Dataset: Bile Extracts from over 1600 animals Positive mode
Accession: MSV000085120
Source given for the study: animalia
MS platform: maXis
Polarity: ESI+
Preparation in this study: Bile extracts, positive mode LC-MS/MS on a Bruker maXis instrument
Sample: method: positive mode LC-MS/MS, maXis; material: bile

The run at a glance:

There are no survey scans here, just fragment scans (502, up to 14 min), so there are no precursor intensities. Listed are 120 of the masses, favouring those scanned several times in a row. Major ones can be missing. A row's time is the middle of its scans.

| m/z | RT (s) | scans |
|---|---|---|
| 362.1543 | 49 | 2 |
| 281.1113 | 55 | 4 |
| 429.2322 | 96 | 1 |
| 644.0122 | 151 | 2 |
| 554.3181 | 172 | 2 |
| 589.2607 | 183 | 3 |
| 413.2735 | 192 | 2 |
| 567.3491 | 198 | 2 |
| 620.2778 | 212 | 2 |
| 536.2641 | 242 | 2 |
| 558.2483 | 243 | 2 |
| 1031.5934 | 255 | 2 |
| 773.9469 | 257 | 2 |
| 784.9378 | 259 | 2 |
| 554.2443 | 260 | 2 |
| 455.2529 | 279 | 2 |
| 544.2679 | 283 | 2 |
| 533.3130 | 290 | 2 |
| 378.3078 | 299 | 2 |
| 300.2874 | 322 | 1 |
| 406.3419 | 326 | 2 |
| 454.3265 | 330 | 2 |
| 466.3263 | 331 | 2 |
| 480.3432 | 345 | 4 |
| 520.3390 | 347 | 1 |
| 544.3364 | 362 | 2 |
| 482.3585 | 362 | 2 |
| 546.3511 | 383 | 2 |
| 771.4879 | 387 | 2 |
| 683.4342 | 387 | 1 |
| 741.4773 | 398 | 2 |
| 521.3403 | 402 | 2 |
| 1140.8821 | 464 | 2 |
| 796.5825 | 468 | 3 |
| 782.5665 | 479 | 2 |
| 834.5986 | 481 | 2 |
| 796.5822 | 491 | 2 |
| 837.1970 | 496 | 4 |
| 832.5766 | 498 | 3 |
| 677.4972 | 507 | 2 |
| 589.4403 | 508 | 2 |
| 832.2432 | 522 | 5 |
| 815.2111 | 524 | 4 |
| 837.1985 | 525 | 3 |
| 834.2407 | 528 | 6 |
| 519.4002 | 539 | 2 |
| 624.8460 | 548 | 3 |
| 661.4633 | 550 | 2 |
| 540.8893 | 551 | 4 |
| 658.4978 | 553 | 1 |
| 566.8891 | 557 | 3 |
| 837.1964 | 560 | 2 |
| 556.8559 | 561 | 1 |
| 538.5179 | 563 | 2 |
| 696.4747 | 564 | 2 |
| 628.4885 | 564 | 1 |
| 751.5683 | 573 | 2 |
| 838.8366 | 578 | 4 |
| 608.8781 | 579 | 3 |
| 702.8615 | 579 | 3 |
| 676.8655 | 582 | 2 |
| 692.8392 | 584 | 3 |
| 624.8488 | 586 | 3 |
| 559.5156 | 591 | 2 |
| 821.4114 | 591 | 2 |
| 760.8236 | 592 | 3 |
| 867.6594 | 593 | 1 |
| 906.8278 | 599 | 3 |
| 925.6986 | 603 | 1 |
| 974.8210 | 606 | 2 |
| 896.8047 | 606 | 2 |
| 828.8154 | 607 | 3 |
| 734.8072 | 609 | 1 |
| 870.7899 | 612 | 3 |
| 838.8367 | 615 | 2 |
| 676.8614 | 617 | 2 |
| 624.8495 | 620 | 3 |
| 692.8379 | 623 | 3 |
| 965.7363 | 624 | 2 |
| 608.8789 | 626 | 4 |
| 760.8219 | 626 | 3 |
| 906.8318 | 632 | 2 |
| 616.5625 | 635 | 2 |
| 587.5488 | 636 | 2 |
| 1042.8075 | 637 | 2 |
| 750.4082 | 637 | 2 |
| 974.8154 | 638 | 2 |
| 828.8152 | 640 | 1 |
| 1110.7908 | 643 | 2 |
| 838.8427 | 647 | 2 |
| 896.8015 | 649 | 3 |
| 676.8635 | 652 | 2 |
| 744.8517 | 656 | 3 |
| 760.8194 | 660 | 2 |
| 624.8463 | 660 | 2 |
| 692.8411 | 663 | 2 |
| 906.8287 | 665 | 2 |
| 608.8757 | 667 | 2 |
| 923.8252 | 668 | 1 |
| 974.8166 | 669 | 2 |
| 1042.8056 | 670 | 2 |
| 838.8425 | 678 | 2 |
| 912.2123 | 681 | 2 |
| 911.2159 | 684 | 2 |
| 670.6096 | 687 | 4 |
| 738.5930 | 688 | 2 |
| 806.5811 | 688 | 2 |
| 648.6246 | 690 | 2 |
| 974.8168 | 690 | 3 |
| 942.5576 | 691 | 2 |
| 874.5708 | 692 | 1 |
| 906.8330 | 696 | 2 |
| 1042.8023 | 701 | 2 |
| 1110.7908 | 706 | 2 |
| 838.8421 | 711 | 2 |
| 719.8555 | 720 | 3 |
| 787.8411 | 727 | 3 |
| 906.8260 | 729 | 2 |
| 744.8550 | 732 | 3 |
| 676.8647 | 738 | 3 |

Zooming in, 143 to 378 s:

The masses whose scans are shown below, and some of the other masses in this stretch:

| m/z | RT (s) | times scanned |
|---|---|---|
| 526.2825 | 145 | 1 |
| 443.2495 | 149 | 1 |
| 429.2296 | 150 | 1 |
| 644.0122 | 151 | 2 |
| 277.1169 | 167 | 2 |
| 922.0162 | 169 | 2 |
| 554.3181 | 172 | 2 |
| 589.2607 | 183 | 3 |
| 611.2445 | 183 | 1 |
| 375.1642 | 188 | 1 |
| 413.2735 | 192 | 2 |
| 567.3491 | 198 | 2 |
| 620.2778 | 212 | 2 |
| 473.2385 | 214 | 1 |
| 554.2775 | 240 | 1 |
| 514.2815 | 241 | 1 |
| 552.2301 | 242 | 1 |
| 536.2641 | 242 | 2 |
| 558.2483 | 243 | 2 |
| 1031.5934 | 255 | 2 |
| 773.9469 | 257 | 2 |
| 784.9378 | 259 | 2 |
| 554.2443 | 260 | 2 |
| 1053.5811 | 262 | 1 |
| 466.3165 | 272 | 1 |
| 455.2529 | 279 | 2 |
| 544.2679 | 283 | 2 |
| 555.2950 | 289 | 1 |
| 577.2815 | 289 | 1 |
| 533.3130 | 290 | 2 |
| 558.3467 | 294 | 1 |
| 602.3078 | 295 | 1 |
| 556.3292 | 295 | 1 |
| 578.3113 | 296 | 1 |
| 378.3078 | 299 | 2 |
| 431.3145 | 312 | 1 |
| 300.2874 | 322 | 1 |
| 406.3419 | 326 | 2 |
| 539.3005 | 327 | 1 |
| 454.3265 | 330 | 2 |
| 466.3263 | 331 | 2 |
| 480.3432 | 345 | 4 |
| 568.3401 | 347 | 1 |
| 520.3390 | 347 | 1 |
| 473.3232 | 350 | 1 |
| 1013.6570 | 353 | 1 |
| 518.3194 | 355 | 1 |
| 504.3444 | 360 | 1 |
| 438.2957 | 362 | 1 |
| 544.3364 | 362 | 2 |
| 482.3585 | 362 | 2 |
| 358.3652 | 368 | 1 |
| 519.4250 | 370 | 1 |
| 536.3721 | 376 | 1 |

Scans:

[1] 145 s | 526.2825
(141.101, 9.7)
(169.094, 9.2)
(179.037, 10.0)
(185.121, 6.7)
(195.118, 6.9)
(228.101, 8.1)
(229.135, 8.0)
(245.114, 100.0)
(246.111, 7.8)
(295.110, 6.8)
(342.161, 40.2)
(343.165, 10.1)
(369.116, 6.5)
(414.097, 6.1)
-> Tentative composition C24H40N5O8+. A better scan would help confirm this.
Fragment ions: 342.161: C10H24N5O8+; 295.110: C10H19N2O8+; 246.111: C14H16NO3+; 245.114: C10H17N2O5+; 229.135: C14H17N2O+; 228.101: C14H14NO2+; 195.118: C15H15+; 141.101: C7H13N2O+
Structure candidates for C24H39N5O8 [M+H]+, most likely first: CCC(C)C(N)C(=O)NC(C)C(=O)N1CCCC1C(=O)N1CCCC1C(=O)NC(CCC(=O)O)C(=O)O, p=0.13; CCC(C)C(NC(=O)C(C)N)C(=O)N1CCCC1C(=O)N1CCCC1C(=O)NC(CCC(=O)O)C(=O)O (in silico), p=0.03; something else, p=0.84

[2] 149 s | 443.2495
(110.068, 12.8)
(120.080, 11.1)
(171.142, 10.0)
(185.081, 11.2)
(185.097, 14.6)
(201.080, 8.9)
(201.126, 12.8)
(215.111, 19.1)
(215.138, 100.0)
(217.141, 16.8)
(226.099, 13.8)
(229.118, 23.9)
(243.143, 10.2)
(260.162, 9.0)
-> Likely formula C20H34N4O7 ([M+H]+, ion C20H35N4O7+). A better scan would help confirm this.
Fragment ions: 243.143: C10H19N4O3+; 229.118: C10H17N2O4+; 215.138: C10H19N2O3+; 201.126: C14H17O+; 185.097: C13H13O+; 120.080: C8H10N+
Structure candidates for C20H34N4O7 [M+H]+, most likely first: CC(C)C(NC(=O)C1CCCN1C(=O)C(NC(=O)C(N)CCC(=O)O)C(C)C)C(=O)O (in silico), p=0.18; something else, p=0.82

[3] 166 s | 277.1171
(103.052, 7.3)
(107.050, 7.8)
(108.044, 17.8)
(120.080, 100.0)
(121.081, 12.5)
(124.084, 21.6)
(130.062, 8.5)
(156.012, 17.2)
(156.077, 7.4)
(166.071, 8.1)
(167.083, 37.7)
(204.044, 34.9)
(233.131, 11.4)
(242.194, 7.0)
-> Tentative composition C14H17N2O4+. Class: Carboxylic acids and derivatives.
Fragment ions: 167.083: C8H11N2O2+; 120.080: C8H10N+; 108.044: C6H6NO+; 107.050: C7H7O+

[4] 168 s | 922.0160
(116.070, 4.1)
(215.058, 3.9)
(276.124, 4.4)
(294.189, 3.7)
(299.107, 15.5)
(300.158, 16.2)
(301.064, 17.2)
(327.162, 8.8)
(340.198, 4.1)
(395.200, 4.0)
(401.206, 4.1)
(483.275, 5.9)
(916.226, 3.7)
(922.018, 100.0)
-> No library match. No confident formula. Small ions: 116.070 C5H10NO2+.

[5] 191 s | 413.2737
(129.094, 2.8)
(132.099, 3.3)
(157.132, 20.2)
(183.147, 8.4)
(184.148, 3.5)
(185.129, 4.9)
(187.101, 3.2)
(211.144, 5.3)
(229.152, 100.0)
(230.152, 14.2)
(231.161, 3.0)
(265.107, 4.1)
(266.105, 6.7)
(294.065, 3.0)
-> Likely formula C20H36N4O5 ([M+H]+, ion C20H37N4O5+).

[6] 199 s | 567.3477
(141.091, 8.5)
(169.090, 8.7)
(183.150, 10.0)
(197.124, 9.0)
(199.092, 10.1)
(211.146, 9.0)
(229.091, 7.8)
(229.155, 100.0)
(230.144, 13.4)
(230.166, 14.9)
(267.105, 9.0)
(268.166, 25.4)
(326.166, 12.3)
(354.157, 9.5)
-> Likely formula C27H46N6O7 ([M+H]+, ion C27H47N6O7+). Class: Polypeptides. A better scan would help confirm this.
Fragment ions: 354.157: C17H24NO7+; 326.166: C10H24N5O7+; 268.166: C13H22N3O3+; 267.105: C6H15N6O6+; 230.166: C14H20N3+; 229.155: C11H21N2O3+; 229.091: C8H13N4O4+; 211.146: C16H19+; 197.124: C5H17N4O4+; 183.150: C10H19N2O+; 141.091: C8H13O2+

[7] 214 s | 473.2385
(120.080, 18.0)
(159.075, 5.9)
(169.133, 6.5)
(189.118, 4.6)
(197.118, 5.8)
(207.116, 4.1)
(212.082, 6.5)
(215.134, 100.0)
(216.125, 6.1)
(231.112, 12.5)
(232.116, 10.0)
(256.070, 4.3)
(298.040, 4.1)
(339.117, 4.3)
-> Composition C24H33N4O6+; not identified further. A better scan would help confirm this. Much of the strong signal is not assigned to this ion.

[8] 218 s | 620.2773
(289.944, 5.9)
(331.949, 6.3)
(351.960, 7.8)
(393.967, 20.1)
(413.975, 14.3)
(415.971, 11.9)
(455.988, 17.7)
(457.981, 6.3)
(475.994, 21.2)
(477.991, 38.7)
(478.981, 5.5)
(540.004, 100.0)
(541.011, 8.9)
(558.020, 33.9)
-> Tentative composition C30H42N3O11+. This ion alone may not settle the call. Much of the strong signal is not assigned to this ion.

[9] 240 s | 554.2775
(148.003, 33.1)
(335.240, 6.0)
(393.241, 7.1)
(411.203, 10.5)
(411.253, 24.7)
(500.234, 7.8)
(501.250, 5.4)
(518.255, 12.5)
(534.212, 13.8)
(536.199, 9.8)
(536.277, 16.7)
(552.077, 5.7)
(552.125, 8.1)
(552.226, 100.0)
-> Composition C26H45NNaO8S+; not identified further. A better scan would help confirm this.

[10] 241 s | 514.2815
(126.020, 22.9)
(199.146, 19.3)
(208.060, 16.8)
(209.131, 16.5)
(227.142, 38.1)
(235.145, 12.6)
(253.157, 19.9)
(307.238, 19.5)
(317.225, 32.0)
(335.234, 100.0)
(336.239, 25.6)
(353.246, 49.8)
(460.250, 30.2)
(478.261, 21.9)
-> [M+H]+ of C26H43NO7S; best candidate, uncertain: 7-oxo-taurodeoxycholate, CC(CCC(=O)NCCS(=O)(=O)O)C1CCC2C3C(=O)CC4CC(O)CCC4(C)C3CC(O)C12C. Class: Steroids and steroid derivatives.
Fragment ions: 478.261: C26H40NO5S+; 460.250: C26H38NO4S+; 353.246: C24H33O2+; 335.234: C24H31O+; 317.225: C24H29+; 253.157: C18H21O+; 227.142: C16H19O+; 209.131: C16H17+; 208.060: C10H10NO4+; 126.020: C5H4NO3+
Structure candidates for C26H43NO7S [M+H]+, most likely first: 7-oxo-taurodeoxycholate, CC(CCC(=O)NCCS(=O)(=O)O)C1CCC2C3C(=O)CC4CC(O)CCC4(C)C3CC(O)C12C, p=0.70; something else, p=0.30

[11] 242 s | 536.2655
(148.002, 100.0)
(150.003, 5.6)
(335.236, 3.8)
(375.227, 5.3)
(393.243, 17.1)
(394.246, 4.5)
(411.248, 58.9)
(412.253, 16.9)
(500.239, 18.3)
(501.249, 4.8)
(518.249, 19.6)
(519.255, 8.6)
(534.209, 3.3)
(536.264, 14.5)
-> Comes out with scan 10, and together they fit one molecule, C26H43NO7S, as [M+H]+ there and [M+Na]+ here. Going by this scan only: [M+Na]+ of C26H43NO7S; a weak lead is CC(CCC(=O)NCCS(=O)(=O)O)C1CCC2C3C(O)CC4CC(O)CCC4(C)C3CC(=O)C12C or something close to it.
Fragment ions: 536.264: precursor; 518.249: C26H41NNaO6S+; 411.248: C24H36NaO4+; 150.003: C3H4NO6+

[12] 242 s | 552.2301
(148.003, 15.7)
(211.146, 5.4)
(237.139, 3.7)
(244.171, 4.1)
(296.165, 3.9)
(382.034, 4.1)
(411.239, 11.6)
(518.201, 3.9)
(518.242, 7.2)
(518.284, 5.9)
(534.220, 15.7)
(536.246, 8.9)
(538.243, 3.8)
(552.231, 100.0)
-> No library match. No confident formula. Losses from the precursor: H2O to 534.220, H2S to 518.242.

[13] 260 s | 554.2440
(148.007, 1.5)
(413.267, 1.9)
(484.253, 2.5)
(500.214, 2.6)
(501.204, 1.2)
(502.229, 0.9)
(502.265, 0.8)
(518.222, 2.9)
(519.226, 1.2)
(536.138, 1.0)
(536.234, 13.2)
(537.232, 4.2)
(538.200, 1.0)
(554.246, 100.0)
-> Tentative composition C29H36N3O8+. A better scan would help confirm this.
Fragment ions: 554.246: precursor; 536.234: C29H34N3O7+; 501.204: C29H29N2O6+

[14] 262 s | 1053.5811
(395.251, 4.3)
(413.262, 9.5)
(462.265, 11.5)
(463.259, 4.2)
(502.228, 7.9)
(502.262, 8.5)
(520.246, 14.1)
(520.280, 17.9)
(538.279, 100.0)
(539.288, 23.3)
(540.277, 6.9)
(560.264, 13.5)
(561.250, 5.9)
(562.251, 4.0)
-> Composition C52H90N2NaO14S2+; not identified further. A better scan would help confirm this. Much of the strong signal is not assigned to this ion.

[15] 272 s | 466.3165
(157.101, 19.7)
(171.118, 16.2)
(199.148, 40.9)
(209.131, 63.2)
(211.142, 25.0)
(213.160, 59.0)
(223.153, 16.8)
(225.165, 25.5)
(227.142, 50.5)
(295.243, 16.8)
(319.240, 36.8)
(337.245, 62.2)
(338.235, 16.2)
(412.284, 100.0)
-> Composition C26H44NO6+; not identified further. Class: Steroids and steroid derivatives. A better scan would help confirm this.
Fragment ions: 412.284: C26H38NO3+; 338.235: C19H32NO4+; 319.240: C24H31+; 227.142: C16H19O+; 225.165: C17H21+; 223.153: C10H23O5+; 209.131: C16H17+; 199.148: C15H19+; 171.118: C13H15+; 157.101: C12H13+

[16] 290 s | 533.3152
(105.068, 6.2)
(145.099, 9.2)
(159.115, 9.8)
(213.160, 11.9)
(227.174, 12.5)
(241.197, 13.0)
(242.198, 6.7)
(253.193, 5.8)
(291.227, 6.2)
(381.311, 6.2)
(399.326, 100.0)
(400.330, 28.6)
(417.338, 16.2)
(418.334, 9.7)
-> Likely formula C27H48O8S ([M+H]+, ion C27H49O8S+). Class: Steroids and steroid derivatives.
Fragment ions: 417.338: C24H49O3S+; 399.326: C24H47O2S+; 253.193: C19H25+; 159.115: C12H15+; 105.068: C8H9+
Structure candidates for C27H48O8S [M+H]+, most likely first: 5b-Cyprinol sulfate, CC(CCCC(CO)COS(=O)(=O)O)C1CCC2C3C(O)CC4CC(O)CCC4(C)C3CC(O)C12C, p=0.25; CC(CCCC(CO)CO)C1CCC2C3C(O)CC4CC(OS(=O)(=O)O)CCC4(C)C3CC(O)C12C, p=0.09; CC(CO)C(CCC(C)C1CCC2C3C(O)CC4CC(O)CCC4(C)C3CC(O)C12C)OS(=O)(=O)O (in silico), p=0.03; something else, p=0.63

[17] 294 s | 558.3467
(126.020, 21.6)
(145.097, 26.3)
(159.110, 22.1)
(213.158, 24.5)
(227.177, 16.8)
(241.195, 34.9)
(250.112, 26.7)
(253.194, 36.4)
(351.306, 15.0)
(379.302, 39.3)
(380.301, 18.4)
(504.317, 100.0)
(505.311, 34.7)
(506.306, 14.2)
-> Likely formula C29H51NO7S ([M+H]+, ion C29H52NO7S+). Class: Steroids and steroid derivatives.
Fragment ions: 504.317: C29H46NO4S+; 380.301: C19H42NO6+; 253.194: C19H25+; 250.112: C10H20NO4S+; 241.195: C18H25+; 126.020: C2H8NO3S+
Structure candidates for C29H51NO7S [M+H]+, most likely first: CC(CCCC(C)C1CCC2C3C(O)CC4CC(O)CCC4(C)C3CC(O)C12C)C(=O)NCCS(=O)(=O)O, p=0.38; CC(CCCC(C)C1CCC2C3C(O)CC4CC(O)CC(O)C4(C)C3CCC12C)C(=O)NCCS(=O)(=O)O, p=0.09; CC(C)C(CS(=O)(=O)O)NC(=O)CCC(C)C1CCC2C3C(O)CC4CC(O)CCC4(C)C3CC(O)C12C, p=0.07; something else, p=0.46

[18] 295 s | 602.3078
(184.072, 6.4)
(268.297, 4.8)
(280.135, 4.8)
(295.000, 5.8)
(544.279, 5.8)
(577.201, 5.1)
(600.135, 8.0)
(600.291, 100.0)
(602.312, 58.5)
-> Appears at about the same time as scan 17, and the two masses fit one molecule, C29H51NO7S, as [M+H]+ there and [M+2Na-H]+ here. From this scan alone: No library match. Formula candidates: C29H49NO10P+, score 0.09.

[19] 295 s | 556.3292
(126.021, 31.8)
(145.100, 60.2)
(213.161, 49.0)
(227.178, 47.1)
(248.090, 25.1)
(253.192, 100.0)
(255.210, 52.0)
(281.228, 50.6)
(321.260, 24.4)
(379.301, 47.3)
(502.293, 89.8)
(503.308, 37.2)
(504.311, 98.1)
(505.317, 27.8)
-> Composition C29H50NO7S+; not identified further. Class: Steroids and steroid derivatives.
Fragment ions: 255.210: C19H27+; 248.090: C13H14NO4+; 227.178: C17H23+; 145.100: C11H13+; 126.021: C2H8NO3S+

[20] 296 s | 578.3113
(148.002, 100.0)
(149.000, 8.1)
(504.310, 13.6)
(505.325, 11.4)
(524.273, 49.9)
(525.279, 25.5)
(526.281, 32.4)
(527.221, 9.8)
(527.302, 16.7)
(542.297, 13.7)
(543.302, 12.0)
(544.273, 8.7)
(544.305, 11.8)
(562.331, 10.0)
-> Composition C29H49NNaO7S+; not identified further. A better scan would help confirm this.
Fragment ions: 504.310: C27H47NNaO4S+

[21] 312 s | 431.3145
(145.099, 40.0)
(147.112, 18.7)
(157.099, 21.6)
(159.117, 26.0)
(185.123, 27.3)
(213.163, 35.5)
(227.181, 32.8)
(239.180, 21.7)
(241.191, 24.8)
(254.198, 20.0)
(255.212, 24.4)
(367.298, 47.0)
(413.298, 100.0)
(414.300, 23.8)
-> Composition C27H43O4+; not identified further.

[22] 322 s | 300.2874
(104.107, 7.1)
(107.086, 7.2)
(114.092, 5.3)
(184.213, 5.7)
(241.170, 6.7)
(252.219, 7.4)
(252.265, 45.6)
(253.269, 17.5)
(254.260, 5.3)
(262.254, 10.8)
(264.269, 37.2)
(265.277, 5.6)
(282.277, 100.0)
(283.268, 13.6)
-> Tentative composition C18H38NO2+. A better scan would help confirm this.
Fragment ions: 282.277: C18H36NO+; 264.269: C18H34N+; 114.092: C6H12NO+; 107.086: C8H11+; 104.107: C5H14NO+

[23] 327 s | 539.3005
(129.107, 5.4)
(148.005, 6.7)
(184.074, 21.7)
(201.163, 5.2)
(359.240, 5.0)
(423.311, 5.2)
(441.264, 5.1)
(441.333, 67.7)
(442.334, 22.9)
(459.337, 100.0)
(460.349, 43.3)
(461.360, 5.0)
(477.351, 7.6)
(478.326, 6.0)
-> Tentative composition C27H48NaO7S+. A better scan would help confirm this. Much of the strong signal is not assigned to this ion.

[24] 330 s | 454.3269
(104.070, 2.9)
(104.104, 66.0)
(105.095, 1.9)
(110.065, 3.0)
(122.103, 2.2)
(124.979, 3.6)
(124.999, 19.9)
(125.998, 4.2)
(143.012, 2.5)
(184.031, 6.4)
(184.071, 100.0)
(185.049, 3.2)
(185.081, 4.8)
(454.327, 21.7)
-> Likely the lipid LPC O-14:0 (C22H48NO6P, [M+H]+). A better scan would help confirm this.
Fragment ions: 454.327: precursor; 184.071: C5H15NO4P+; 124.999: C2H6O4P+

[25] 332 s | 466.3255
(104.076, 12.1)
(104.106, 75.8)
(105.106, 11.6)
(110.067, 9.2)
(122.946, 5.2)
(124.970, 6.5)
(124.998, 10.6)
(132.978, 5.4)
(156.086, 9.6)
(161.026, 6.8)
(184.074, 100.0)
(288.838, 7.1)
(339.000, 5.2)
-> Tentative composition C23H49NO6P+. A better scan would help confirm this.
Fragment ions: 104.106: C5H14NO+

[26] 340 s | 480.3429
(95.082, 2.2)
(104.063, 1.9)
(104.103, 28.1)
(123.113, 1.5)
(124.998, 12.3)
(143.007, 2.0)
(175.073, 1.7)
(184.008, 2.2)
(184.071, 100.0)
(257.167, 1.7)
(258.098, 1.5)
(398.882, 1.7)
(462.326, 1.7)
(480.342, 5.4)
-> A weak lead: LPC O-16:1, C24H50NO6P, [M+H]+. A better scan would help confirm this.
Fragment ions: 480.342: precursor; 184.071: C5H15NO4P+

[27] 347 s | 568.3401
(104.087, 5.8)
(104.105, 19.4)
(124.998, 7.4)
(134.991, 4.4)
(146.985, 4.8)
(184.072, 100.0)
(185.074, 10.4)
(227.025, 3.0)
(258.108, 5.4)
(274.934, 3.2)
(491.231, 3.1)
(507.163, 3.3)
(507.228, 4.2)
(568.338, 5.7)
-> Likely the lipid LPC 22:6 (C30H50NO7P, [M+H]+).
Fragment ions: 568.338: precursor; 258.108: C8H21NO6P+; 184.072: C5H15NO4P+; 146.985: C4H4O4P+; 104.105: C5H14NO+

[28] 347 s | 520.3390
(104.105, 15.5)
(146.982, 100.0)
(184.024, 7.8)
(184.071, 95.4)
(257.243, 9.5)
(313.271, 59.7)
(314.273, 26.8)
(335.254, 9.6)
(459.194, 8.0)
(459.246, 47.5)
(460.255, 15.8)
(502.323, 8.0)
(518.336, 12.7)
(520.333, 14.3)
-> Composition C26H51NO7P+; not identified further.
Fragment ions: 520.333: precursor; 335.254: C21H35O3+; 313.271: C19H37O3+

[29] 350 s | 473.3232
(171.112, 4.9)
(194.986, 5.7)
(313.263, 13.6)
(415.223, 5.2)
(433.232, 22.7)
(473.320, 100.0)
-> Composition C27H46NaO5+; not identified further. A better scan would help confirm this.

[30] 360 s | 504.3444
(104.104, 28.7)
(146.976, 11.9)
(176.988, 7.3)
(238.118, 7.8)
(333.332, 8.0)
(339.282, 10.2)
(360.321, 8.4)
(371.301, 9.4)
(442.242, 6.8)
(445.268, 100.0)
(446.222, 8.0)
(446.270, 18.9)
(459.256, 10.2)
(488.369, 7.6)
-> A weak lead: LPC O-16:0, C24H52NO6P, [M+Na]+. A better scan would help confirm this.
Fragment ions: 445.268: C21H43NaO6P+

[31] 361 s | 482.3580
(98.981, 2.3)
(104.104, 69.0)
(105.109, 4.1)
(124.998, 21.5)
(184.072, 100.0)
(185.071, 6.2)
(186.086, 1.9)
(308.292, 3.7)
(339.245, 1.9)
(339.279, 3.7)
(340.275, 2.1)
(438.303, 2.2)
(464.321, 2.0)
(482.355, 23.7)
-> Likely formula C24H52NO6P ([M+H]+, ion C24H53NO6P+). Class: Glycerophospholipids. A better scan would help confirm this.
Fragment ions: 482.355: precursor; 184.072: C5H15NO4P+

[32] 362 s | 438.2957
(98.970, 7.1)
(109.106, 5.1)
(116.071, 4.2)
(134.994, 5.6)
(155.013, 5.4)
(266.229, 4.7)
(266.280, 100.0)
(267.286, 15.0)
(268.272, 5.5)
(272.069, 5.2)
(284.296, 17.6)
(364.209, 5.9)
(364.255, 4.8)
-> Composition C21H45NO6P+; not identified further. A better scan would help confirm this.

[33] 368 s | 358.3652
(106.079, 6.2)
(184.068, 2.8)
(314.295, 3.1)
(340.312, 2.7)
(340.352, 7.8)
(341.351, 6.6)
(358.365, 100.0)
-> Composition C22H48NO2+; not identified further. A better scan would help confirm this.

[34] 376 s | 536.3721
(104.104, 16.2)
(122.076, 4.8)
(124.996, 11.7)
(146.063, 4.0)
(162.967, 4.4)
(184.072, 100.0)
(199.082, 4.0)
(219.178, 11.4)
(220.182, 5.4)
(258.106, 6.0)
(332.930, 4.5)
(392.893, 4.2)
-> A weak lead: LPC 19:1, C27H54NO7P, [M+H]+.
Fragment ions: 184.072: C5H15NO4P+

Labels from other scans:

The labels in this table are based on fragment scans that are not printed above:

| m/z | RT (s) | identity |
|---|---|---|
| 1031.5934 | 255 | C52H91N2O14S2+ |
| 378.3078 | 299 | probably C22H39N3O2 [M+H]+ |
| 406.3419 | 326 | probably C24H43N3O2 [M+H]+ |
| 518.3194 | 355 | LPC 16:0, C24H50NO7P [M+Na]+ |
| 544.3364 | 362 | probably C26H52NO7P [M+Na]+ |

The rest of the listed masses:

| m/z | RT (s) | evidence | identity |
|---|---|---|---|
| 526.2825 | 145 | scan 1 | tentatively C24H40N5O8+ |
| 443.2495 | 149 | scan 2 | probably C20H34N4O7 [M+H]+ |
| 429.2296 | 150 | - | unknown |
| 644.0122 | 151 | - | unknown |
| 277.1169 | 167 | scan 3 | tentatively C14H17N2O4+ |
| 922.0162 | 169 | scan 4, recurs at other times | unknown (perhaps background, or a peak's tail) |
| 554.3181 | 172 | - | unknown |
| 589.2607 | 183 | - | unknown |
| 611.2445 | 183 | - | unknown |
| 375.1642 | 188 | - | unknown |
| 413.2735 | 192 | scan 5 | probably C20H36N4O5 [M+H]+ |
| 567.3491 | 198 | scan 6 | probably C27H46N6O7 [M+H]+ |
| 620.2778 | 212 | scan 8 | tentatively C30H42N3O11+ (the spectrum may be mixed) |
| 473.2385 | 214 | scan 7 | probably C24H33N4O6+ (the spectrum may be mixed) |
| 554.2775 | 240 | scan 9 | probably C26H45NNaO8S+ |
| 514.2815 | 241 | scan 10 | tentatively 7-oxo-taurodeoxycholate, C26H43NO7S [M+H]+ |
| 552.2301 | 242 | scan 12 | unknown |
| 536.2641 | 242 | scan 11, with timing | tentatively CC(CCC(=O)NCCS(=O)(=O)O)C1CCC2C3C(O)CC4CC(O)CCC4(C)C3CC(=O)C12C or an isomer, C26H43NO7S [M+Na]+, though it may just be [M+Na]+ of the molecule that gives 514.2815 (tentatively 7-oxo-taurodeoxycholate) |
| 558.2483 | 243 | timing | probably [M+2Na-H]+ of the molecule that gives 514.2815 (tentatively 7-oxo-taurodeoxycholate) |
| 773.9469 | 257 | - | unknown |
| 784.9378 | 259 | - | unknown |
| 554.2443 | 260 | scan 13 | tentatively C29H36N3O8+ |
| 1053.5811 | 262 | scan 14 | probably C52H90N2NaO14S2+ (the spectrum may be mixed) |
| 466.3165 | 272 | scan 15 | probably C26H44NO6+ |
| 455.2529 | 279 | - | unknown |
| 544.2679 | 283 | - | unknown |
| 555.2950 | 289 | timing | probably [M+Na]+ of the molecule that gives 533.3130 (C27H48O8S) |
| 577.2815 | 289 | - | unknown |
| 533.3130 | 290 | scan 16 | probably C27H48O8S [M+H]+ |
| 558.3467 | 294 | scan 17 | probably C29H51NO7S [M+H]+ |
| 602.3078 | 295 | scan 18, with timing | probably [M+2Na-H]+ of the molecule that gives 558.3467 (C29H51NO7S) |
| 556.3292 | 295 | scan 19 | C29H50NO7S+ |
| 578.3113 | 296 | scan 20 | probably C29H49NNaO7S+ |
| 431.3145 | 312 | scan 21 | probably C27H43O4+ |
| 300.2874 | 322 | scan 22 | tentatively C18H38NO2+ |
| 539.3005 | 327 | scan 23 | tentatively C27H48NaO7S+ (the spectrum may be mixed) |
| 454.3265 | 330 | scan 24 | likely LPC O-14:0, C22H48NO6P [M+H]+ |
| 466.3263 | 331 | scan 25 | tentatively C23H49NO6P+ |
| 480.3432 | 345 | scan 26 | tentatively LPC O-16:1, C24H50NO6P [M+H]+ |
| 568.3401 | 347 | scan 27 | likely LPC 22:6, C30H50NO7P [M+H]+ |
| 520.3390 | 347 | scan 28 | C26H51NO7P+ |
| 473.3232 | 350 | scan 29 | probably C27H46NaO5+ |
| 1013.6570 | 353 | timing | probably [2M+Na]+ of the molecule that gives 518.3194 (LPC 16:0) |
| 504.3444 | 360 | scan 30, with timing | probably [M+Na]+ of the molecule that gives 482.3585 (C24H52NO6P) |
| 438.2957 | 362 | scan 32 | probably C21H45NO6P+ |
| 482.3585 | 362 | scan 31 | probably C24H52NO6P [M+H]+ |
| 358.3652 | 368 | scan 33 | probably C22H48NO2+ |
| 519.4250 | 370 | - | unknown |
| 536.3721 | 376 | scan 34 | tentatively LPC 19:1, C27H54NO7P [M+H]+ |

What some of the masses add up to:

- At 241 s, 2 masses probably come from one molecule, tentatively 7-oxo-taurodeoxycholate (C26H43NO7S): 514.2815 [M+H]+ and 558.2483 [M+2Na-H]+.
- At 290 s, 2 masses probably come from one molecule, C27H48O8S: 533.3130 [M+H]+ and 555.2950 [M+Na]+.
- At 294 s, 2 masses probably come from one molecule, C29H51NO7S: 558.3467 [M+H]+ and 602.3078 [M+2Na-H]+.
- At 355 s, 2 masses probably come from one molecule, LPC 16:0 (C24H50NO7P): 518.3194 [M+Na]+ and 1013.6570 [2M+Na]+.
- At 362 s, 2 masses probably come from one molecule, C24H52NO6P: 482.3585 [M+H]+ and 504.3444 [M+Na]+.